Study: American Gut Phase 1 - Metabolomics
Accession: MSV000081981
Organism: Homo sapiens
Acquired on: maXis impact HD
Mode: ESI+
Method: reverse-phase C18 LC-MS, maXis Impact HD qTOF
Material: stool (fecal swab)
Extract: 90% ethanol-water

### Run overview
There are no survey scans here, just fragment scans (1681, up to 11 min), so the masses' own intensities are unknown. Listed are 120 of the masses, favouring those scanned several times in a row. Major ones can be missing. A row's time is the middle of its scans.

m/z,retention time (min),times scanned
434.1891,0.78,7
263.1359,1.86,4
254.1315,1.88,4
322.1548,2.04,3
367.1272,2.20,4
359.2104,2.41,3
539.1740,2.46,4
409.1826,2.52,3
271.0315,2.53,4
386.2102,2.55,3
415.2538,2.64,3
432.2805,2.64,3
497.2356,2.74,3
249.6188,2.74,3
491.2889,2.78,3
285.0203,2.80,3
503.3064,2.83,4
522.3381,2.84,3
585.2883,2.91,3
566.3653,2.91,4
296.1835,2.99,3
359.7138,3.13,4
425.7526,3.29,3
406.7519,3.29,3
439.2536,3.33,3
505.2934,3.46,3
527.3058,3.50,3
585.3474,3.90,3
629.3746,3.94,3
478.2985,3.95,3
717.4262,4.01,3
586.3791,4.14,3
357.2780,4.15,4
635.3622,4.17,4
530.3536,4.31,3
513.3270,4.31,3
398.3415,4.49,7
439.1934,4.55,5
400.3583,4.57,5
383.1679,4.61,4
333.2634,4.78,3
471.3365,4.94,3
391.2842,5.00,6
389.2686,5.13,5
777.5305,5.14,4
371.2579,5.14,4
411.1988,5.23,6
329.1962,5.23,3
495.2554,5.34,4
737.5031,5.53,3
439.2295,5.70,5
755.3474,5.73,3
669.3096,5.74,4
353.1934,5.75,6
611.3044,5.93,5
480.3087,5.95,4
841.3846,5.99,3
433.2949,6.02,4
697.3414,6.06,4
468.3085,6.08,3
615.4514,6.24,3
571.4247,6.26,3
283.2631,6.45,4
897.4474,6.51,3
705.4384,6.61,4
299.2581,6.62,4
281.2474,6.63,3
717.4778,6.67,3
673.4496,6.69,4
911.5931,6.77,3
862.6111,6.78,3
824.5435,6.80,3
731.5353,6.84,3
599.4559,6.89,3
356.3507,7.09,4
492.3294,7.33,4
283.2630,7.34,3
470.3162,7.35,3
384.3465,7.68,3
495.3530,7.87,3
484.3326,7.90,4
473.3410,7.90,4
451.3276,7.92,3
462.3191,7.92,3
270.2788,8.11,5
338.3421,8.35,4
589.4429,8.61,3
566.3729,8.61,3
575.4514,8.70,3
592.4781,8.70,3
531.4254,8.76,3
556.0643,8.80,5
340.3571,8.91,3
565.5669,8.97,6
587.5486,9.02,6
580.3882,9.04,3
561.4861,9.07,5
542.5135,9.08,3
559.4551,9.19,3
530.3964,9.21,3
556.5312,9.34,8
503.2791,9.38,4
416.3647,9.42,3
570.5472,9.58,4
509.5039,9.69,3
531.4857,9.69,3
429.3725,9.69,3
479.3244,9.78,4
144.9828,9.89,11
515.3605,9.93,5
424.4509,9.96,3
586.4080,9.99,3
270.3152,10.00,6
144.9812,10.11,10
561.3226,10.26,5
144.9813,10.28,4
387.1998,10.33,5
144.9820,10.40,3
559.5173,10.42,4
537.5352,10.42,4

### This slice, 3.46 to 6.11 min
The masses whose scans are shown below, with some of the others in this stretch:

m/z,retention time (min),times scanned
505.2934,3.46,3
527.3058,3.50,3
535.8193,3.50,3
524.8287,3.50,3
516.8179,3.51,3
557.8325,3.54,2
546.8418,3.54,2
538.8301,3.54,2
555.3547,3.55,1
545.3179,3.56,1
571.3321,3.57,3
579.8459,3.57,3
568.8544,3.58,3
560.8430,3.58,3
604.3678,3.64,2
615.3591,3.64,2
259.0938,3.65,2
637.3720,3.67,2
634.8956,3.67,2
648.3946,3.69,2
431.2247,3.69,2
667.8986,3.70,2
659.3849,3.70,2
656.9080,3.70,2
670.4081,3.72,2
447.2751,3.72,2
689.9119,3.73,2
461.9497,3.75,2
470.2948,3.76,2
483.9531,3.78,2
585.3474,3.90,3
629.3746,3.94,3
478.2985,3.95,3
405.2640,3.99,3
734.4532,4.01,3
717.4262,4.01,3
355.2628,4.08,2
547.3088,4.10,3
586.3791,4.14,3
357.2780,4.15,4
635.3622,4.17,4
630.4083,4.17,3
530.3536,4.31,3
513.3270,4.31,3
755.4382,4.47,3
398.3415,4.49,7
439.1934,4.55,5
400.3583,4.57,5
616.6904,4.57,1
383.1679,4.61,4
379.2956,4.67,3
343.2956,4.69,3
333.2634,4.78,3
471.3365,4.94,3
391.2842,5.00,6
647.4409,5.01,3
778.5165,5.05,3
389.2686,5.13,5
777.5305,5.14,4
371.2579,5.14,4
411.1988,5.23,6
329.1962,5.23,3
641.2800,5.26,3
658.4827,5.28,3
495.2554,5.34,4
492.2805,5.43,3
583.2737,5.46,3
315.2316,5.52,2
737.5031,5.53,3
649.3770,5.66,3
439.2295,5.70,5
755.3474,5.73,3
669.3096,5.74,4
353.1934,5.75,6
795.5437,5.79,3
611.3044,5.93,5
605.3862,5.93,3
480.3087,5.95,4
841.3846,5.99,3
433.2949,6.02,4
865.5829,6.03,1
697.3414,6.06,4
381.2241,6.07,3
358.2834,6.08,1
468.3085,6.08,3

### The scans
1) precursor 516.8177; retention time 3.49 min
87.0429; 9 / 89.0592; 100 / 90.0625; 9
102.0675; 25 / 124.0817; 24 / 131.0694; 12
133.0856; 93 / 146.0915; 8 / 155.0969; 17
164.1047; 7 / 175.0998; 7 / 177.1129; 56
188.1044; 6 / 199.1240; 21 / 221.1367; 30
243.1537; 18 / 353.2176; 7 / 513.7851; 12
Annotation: By mass alone: 146.0915 C5H12N3O2+, 89.0592 C4H9O2+, 87.0429 C4H7O2+. No confident formula. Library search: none.

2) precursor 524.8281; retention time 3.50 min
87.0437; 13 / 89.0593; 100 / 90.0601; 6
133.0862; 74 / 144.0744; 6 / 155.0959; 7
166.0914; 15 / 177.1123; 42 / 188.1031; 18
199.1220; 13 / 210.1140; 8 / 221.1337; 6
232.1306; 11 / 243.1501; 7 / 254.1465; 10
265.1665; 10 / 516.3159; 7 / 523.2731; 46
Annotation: By mass alone: 133.0862 C6H13O3+, 89.0593 C4H9O2+, 87.0437 C4H7O2+. No confident formula. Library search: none.

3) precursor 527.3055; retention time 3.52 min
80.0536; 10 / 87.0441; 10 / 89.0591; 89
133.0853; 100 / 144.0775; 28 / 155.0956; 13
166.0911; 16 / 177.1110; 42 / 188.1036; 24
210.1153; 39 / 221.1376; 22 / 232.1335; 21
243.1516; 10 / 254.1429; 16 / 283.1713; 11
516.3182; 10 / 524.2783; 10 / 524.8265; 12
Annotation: Ion formula probably C24H47O12+. This scan alone may not settle the call. (p = 0.81)

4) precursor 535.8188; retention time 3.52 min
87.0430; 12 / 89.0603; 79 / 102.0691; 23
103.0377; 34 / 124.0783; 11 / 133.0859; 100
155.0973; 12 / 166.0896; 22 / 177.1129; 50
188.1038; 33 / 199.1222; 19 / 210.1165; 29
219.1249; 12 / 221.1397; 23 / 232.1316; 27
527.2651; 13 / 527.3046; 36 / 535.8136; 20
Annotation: By mass alone: 133.0859 C6H13O3+, 103.0377 C4H7O3+, 89.0603 C4H9O2+, 87.0430 C4H7O2+. No confident formula. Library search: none.

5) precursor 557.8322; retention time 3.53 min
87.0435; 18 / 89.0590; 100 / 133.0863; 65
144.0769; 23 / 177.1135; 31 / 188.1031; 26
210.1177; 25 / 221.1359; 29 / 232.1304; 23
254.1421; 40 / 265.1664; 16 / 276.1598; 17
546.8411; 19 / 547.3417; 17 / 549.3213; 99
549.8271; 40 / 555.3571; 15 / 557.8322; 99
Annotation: By mass alone: 133.0863 C6H13O3+, 89.0590 C4H9O2+, 87.0435 C4H7O2+. No confident formula. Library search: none.

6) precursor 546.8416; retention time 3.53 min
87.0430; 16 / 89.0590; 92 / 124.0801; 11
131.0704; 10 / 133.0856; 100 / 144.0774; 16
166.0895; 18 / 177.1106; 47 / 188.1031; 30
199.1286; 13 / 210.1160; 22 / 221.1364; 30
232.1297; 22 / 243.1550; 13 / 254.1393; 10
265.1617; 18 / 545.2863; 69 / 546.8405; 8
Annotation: By mass alone: 131.0704 C6H11O3+, 89.0590 C4H9O2+, 87.0430 C4H7O2+. No confident formula. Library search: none.

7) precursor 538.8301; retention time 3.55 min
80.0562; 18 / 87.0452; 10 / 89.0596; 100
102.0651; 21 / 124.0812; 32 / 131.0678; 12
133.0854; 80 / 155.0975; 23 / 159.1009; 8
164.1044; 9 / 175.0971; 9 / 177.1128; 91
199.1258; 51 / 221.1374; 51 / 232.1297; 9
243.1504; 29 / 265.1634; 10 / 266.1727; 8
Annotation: By mass alone: 102.0651 C3H8N3O+, 89.0596 C4H9O2+. No confident formula. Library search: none.

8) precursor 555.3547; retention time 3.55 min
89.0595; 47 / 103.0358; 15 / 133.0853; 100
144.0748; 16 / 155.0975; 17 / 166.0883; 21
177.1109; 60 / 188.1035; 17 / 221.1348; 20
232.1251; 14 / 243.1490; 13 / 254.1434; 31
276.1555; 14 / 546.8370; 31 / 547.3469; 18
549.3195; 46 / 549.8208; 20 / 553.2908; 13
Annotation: Ion formula probably C30H51O9+. This scan alone may not settle the call. Much of the strong signal is not assigned to this ion.

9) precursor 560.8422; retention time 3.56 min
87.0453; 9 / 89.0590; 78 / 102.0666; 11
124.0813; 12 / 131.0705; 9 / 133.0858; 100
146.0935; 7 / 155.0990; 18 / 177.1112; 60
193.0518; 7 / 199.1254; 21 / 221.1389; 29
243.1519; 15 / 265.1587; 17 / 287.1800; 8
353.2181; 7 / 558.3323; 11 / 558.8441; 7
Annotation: By mass alone: 133.0858 C6H13O3+, 131.0705 C6H11O3+, 89.0590 C4H9O2+. No confident formula. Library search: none.

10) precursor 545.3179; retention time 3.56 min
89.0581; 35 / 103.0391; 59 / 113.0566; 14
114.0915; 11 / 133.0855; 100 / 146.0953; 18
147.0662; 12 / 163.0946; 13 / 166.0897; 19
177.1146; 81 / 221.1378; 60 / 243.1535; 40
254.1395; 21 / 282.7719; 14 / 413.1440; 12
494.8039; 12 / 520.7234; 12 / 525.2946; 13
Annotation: Composition C24H49O13+; not identified further. This scan alone may not settle the call. Much of the strong signal is not assigned to this ion.

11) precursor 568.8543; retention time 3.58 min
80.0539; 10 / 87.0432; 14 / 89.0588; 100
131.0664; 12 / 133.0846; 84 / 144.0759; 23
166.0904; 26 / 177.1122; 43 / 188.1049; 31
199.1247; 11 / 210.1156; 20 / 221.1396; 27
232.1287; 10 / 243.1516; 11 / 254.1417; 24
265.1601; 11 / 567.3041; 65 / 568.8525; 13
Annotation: By mass alone: 144.0759 C5H10N3O2+, 89.0588 C4H9O2+, 87.0432 C4H7O2+. No confident formula. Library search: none.

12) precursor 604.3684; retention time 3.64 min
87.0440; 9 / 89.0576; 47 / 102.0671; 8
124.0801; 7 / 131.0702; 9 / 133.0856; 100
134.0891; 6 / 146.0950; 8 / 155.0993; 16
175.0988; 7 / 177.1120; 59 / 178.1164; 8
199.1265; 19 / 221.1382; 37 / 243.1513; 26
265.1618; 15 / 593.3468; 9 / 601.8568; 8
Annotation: Composition C30H54NO11+; not identified further. This scan alone may not settle the call. (p = 0.94)

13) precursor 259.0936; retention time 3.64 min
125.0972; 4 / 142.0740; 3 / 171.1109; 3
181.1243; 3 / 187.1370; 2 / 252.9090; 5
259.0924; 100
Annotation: Ion formula probably C13H16NaO4+. This ion alone may not settle the call.

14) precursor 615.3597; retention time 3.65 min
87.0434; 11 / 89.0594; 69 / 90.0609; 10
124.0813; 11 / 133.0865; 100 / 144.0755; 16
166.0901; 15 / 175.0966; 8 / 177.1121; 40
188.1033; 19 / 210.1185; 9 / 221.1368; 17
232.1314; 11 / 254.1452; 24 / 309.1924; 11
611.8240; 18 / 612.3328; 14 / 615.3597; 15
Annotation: Ion formula probably C28H55O14+. This ion alone may not settle the call. (p = 0.84)

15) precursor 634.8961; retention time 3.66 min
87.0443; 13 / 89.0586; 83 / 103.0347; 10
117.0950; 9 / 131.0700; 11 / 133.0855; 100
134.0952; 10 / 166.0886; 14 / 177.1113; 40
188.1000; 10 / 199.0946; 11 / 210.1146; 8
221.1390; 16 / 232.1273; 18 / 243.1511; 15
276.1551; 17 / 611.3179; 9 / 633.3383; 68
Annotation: By mass alone: 134.0952 C9H12N+, 89.0586 C4H9O2+, 87.0443 C4H7O2+. No confident formula. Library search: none.

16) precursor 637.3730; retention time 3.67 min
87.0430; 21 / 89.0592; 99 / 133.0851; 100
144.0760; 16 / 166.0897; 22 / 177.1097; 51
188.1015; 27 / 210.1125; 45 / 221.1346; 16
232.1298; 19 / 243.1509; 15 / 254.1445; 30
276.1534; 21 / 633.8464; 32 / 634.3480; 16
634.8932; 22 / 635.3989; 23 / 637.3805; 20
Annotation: By mass alone: 144.0760 C5H10N3O2+, 89.0592 C4H9O2+, 87.0430 C4H7O2+. No confident formula. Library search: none.

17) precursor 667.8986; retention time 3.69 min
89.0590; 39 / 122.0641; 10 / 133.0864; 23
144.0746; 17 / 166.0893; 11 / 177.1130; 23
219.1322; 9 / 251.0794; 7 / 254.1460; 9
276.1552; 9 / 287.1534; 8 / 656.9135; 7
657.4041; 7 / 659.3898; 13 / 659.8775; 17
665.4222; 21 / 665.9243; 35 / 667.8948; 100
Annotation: By mass alone: 133.0864 C6H13O3+, 89.0590 C4H9O2+. No confident formula. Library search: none.

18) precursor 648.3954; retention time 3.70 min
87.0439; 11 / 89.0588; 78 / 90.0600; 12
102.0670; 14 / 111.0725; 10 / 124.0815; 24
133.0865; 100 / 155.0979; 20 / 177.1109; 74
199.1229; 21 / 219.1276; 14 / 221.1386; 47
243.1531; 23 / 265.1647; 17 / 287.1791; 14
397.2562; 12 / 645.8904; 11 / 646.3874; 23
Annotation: Ion formula probably C32H58NO12+. This scan alone may not settle the call. (p = 0.82)

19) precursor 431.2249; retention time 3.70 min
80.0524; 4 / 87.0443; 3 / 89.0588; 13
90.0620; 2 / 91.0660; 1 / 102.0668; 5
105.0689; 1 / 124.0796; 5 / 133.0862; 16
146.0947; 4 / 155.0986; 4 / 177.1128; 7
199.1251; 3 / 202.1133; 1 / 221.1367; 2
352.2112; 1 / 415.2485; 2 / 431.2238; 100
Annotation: Likely formula C19H36O9 ([M+Na]+, ion C19H36NaO9+). This ion alone may not settle the call. (p = 0.77)

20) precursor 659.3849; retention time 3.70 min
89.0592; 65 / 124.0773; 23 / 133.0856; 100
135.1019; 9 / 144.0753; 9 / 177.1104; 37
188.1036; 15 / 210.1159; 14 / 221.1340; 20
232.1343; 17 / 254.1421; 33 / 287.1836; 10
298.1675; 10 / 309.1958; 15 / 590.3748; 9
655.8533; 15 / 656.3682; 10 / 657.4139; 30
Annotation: Ion formula probably C32H51N8O7+. The call may need more than this one scan. (p = 0.58).
Ranked candidates for C32H50N8O7 [M+H]+:
- CC(C)CC(NC(=O)C(Cc1cnc[nH]1)NC(=O)C(N)C(C)C)C(=O)N1CCCC1C(=O)N1CCCC1C(=O)N1CCCC1C(=O)O (18%)
- CCC(C)C(NC(=O)C(Cc1cnc[nH]1)NC(=O)C(N)C(C)C)C(=O)N1CCCC1C(=O)N1CCCC1C(=O)N1CCCC1C(=O)O (in silico) (3%)
- not listed (79%)

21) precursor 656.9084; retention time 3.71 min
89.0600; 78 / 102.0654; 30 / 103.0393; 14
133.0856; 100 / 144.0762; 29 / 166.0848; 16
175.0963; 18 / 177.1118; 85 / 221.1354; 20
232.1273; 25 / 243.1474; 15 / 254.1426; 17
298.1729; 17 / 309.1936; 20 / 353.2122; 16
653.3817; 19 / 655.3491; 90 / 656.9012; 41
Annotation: By mass alone: 103.0393 C4H7O3+, 102.0654 C3H8N3O+, 89.0600 C4H9O2+. No confident formula. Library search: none.

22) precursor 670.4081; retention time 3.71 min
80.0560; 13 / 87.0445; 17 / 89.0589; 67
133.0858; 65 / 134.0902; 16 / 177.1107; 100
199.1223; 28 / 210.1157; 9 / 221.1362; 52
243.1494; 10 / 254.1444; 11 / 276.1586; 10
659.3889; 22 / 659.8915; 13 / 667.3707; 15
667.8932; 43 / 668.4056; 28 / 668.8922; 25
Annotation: By mass alone: 133.0858 C6H13O3+, 89.0589 C4H9O2+, 87.0445 C4H7O2+. No confident formula. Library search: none.

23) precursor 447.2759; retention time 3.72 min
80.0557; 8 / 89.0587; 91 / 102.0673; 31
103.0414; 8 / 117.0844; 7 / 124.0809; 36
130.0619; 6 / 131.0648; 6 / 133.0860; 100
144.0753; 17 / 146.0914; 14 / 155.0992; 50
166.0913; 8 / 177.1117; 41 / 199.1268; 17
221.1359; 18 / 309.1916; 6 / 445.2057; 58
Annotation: By mass alone: 146.0914 C5H12N3O2+, 144.0753 C5H10N3O2+, 133.0860 C6H13O3+, 89.0587 C4H9O2+. No confident formula. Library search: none.

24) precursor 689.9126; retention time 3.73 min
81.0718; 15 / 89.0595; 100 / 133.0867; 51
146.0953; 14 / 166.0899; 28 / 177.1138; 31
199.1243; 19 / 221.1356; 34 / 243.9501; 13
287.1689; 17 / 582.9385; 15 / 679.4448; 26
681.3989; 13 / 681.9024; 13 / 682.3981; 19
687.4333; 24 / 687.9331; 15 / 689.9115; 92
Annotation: By mass alone: 146.0953 C10H12N+, 89.0595 C4H9O2+. No confident formula. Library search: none.

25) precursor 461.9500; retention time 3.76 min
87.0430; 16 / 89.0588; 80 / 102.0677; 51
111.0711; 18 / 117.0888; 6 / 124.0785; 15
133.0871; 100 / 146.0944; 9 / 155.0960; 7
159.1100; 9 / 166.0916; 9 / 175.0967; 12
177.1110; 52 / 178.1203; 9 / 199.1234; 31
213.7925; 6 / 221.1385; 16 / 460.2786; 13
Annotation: By mass alone: 89.0588 C4H9O2+, 87.0430 C4H7O2+. No confident formula. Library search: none.

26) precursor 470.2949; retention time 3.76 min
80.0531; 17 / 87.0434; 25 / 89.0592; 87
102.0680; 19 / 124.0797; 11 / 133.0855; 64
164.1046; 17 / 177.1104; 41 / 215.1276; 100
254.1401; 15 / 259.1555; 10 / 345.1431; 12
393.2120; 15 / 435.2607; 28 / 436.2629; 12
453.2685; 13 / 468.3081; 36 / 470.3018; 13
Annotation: Precursor loses NH3 to 453.2685. Likely formula C21H40O10 ([M+NH4]+, ion C21H44NO10+). (p = 0.78).
Ranked candidates for C21H40O10 [M+NH4]+:
- O=C(O)CCCCCCCC(=O)OCCOCCOCCOCCOCCOCCO (in silico) (13%)
- not listed (87%)

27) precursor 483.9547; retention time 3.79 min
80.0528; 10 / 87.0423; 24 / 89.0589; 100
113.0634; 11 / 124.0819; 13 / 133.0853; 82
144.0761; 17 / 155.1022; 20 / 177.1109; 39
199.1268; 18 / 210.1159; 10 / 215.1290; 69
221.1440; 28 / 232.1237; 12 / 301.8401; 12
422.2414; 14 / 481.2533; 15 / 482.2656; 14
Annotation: By mass alone: 144.0761 C5H10N3O2+, 89.0589 C4H9O2+. No confident formula. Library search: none.

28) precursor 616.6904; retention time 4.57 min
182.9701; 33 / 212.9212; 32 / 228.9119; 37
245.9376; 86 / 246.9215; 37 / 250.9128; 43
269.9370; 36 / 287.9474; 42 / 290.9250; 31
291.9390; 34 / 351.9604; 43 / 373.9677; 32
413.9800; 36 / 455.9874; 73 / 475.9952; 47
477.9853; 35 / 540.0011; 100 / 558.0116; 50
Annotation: Likely inorganic or metal-containing ion. (p = 0.65)

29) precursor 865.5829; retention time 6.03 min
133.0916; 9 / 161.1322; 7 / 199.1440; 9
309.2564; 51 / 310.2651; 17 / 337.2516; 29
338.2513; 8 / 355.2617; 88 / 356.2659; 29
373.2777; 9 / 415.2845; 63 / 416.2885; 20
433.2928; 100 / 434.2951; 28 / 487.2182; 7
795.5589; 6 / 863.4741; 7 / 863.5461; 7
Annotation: Composition C52H81O10+; not identified further. (p = 0.93)

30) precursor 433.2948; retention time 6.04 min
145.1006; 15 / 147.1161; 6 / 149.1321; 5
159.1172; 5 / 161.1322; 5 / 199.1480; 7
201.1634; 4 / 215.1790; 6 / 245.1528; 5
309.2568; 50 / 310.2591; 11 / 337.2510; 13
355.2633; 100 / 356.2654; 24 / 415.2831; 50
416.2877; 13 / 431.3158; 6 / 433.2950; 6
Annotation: Level 3: related to the [M+H]+ ion of 12-Ketolithocholic acid, CC(CCC(=O)O)C1CCC2C3CCC4CC(O)CCC4(C)C3CC(=O)C12C, with +C2H2O (+42.0106 Da). 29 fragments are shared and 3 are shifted. That gives C26H40O5 ([M+H]+). The formula is firmer than the structure.

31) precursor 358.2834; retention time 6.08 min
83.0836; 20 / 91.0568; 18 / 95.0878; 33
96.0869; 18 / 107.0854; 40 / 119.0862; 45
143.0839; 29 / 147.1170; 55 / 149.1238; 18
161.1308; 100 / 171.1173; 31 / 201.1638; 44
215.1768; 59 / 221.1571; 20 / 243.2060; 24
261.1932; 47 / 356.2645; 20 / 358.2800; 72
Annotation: By mass alone: 147.1170 C11H15+, 119.0862 C9H11+, 107.0854 C8H11+. No confident formula. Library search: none.

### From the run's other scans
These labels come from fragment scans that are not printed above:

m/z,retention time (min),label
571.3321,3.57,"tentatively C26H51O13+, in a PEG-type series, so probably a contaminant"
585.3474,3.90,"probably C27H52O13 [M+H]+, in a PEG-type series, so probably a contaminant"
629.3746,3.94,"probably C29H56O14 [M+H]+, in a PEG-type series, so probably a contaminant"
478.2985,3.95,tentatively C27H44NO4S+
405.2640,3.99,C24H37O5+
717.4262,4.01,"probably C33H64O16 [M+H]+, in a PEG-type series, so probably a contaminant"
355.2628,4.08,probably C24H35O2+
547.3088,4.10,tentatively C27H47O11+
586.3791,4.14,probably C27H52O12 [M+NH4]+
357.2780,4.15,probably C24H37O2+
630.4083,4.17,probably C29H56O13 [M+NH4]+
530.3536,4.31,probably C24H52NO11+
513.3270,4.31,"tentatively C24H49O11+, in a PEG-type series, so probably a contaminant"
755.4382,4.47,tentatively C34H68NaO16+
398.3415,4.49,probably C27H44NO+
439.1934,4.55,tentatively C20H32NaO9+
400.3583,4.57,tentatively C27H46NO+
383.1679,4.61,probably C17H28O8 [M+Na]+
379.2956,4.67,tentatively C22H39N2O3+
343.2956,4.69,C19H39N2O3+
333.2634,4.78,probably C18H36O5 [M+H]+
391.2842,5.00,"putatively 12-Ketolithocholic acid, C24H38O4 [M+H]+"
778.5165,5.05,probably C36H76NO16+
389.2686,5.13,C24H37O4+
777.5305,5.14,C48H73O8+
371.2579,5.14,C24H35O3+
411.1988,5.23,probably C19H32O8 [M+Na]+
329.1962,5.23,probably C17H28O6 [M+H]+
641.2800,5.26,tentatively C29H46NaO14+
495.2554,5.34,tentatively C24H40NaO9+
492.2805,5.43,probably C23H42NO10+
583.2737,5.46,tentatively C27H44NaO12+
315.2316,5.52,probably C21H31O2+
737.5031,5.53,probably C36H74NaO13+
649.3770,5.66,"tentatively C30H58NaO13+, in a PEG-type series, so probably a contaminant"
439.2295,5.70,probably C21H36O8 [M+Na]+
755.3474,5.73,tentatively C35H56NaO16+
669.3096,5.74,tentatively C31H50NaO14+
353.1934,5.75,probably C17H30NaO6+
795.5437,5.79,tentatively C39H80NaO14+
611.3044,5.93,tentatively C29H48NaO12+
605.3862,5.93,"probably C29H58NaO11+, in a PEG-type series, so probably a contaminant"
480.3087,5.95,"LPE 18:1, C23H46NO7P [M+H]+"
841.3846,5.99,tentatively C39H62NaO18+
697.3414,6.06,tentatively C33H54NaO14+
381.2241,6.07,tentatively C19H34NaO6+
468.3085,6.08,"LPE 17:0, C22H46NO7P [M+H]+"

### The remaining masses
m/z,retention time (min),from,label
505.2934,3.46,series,"likely a PEG-type polymer or detergent, in a series with steps of C2H4O"
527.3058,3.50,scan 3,"tentatively C24H47O12+, in a PEG-type series, so probably a contaminant"
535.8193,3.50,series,"likely a PEG-type polymer or detergent, in a series with steps of C2H4O"
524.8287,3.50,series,"likely a PEG-type polymer or detergent, in a series with steps of C2H4O"
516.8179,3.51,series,"likely a PEG-type polymer or detergent, in a series with steps of C2H4O"
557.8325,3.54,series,"likely a PEG-type polymer or detergent, in a series with steps of C2H4O"
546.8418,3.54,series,"likely a PEG-type polymer or detergent, in a series with steps of C2H4O"
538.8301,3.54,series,"likely a PEG-type polymer or detergent, in a series with steps of C2H4O"
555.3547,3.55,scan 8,tentatively C30H51O9+ (the spectrum may be mixed)
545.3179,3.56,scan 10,probably C24H49O13+ (the spectrum may be mixed)
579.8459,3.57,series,"likely a PEG-type polymer or detergent, in a series with steps of C2H4O"
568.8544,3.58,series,"likely a PEG-type polymer or detergent, in a series with steps of C2H4O"
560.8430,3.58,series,"likely a PEG-type polymer or detergent, in a series with steps of C2H4O"
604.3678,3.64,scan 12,"probably C30H54NO11+, in a PEG-type series, so probably a contaminant"
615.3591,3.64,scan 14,"tentatively C28H55O14+, in a PEG-type series, so probably a contaminant"
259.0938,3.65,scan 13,tentatively C13H16NaO4+
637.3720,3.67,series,"likely a PEG-type polymer or detergent, in a series with steps of C2H4O"
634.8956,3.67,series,"likely a PEG-type polymer or detergent, in a series with steps of C2H4O"
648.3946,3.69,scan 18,"tentatively C32H58NO12+, in a PEG-type series, so probably a contaminant"
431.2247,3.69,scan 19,probably C19H36O9 [M+Na]+
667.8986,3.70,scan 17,unknown
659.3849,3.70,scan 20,tentatively C32H51N8O7+
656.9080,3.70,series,"likely a PEG-type polymer or detergent, in a series with steps of C2H4O"
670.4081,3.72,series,"likely a PEG-type polymer or detergent, in a series with steps of C2H4O"
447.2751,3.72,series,"likely a PEG-type polymer or detergent, in a series with steps of C2H4O"
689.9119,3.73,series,"likely a PEG-type polymer or detergent, in a series with steps of C2H4O"
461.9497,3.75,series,"likely a PEG-type polymer or detergent, in a series with steps of C2H4O"
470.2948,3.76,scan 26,probably C21H40O10 [M+NH4]+
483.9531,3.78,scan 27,unknown
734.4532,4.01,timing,"probably [M+NH4]+ of the molecule that gives 717.4262 (C33H64O16), in a PEG-type series, so probably a contaminant"
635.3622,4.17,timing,probably [M+Na]+ of the molecule that gives 630.4083 (C29H56O13)
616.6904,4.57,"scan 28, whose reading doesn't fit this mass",unknown
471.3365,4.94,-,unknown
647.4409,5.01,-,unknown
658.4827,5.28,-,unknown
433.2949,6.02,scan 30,probably C26H40O5 [M+H]+
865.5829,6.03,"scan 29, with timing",probably [2M+H]+ of the molecule that gives 433.2949 (C26H40O5)
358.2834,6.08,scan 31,unknown

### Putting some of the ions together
- At 4.01 min, 2 masses probably come from one molecule, C33H64O16, in a PEG-type series, so probably a contaminant: 717.4262 [M+H]+ and 734.4532 [M+NH4]+.
- At 4.17 min, 2 masses probably come from one molecule, C29H56O13: 630.4083 [M+NH4]+ and 635.3622 [M+Na]+.
- At 6.02 min, 2 masses probably come from one molecule, C26H40O5: 433.2949 [M+H]+ and 865.5829 [2M+H]+.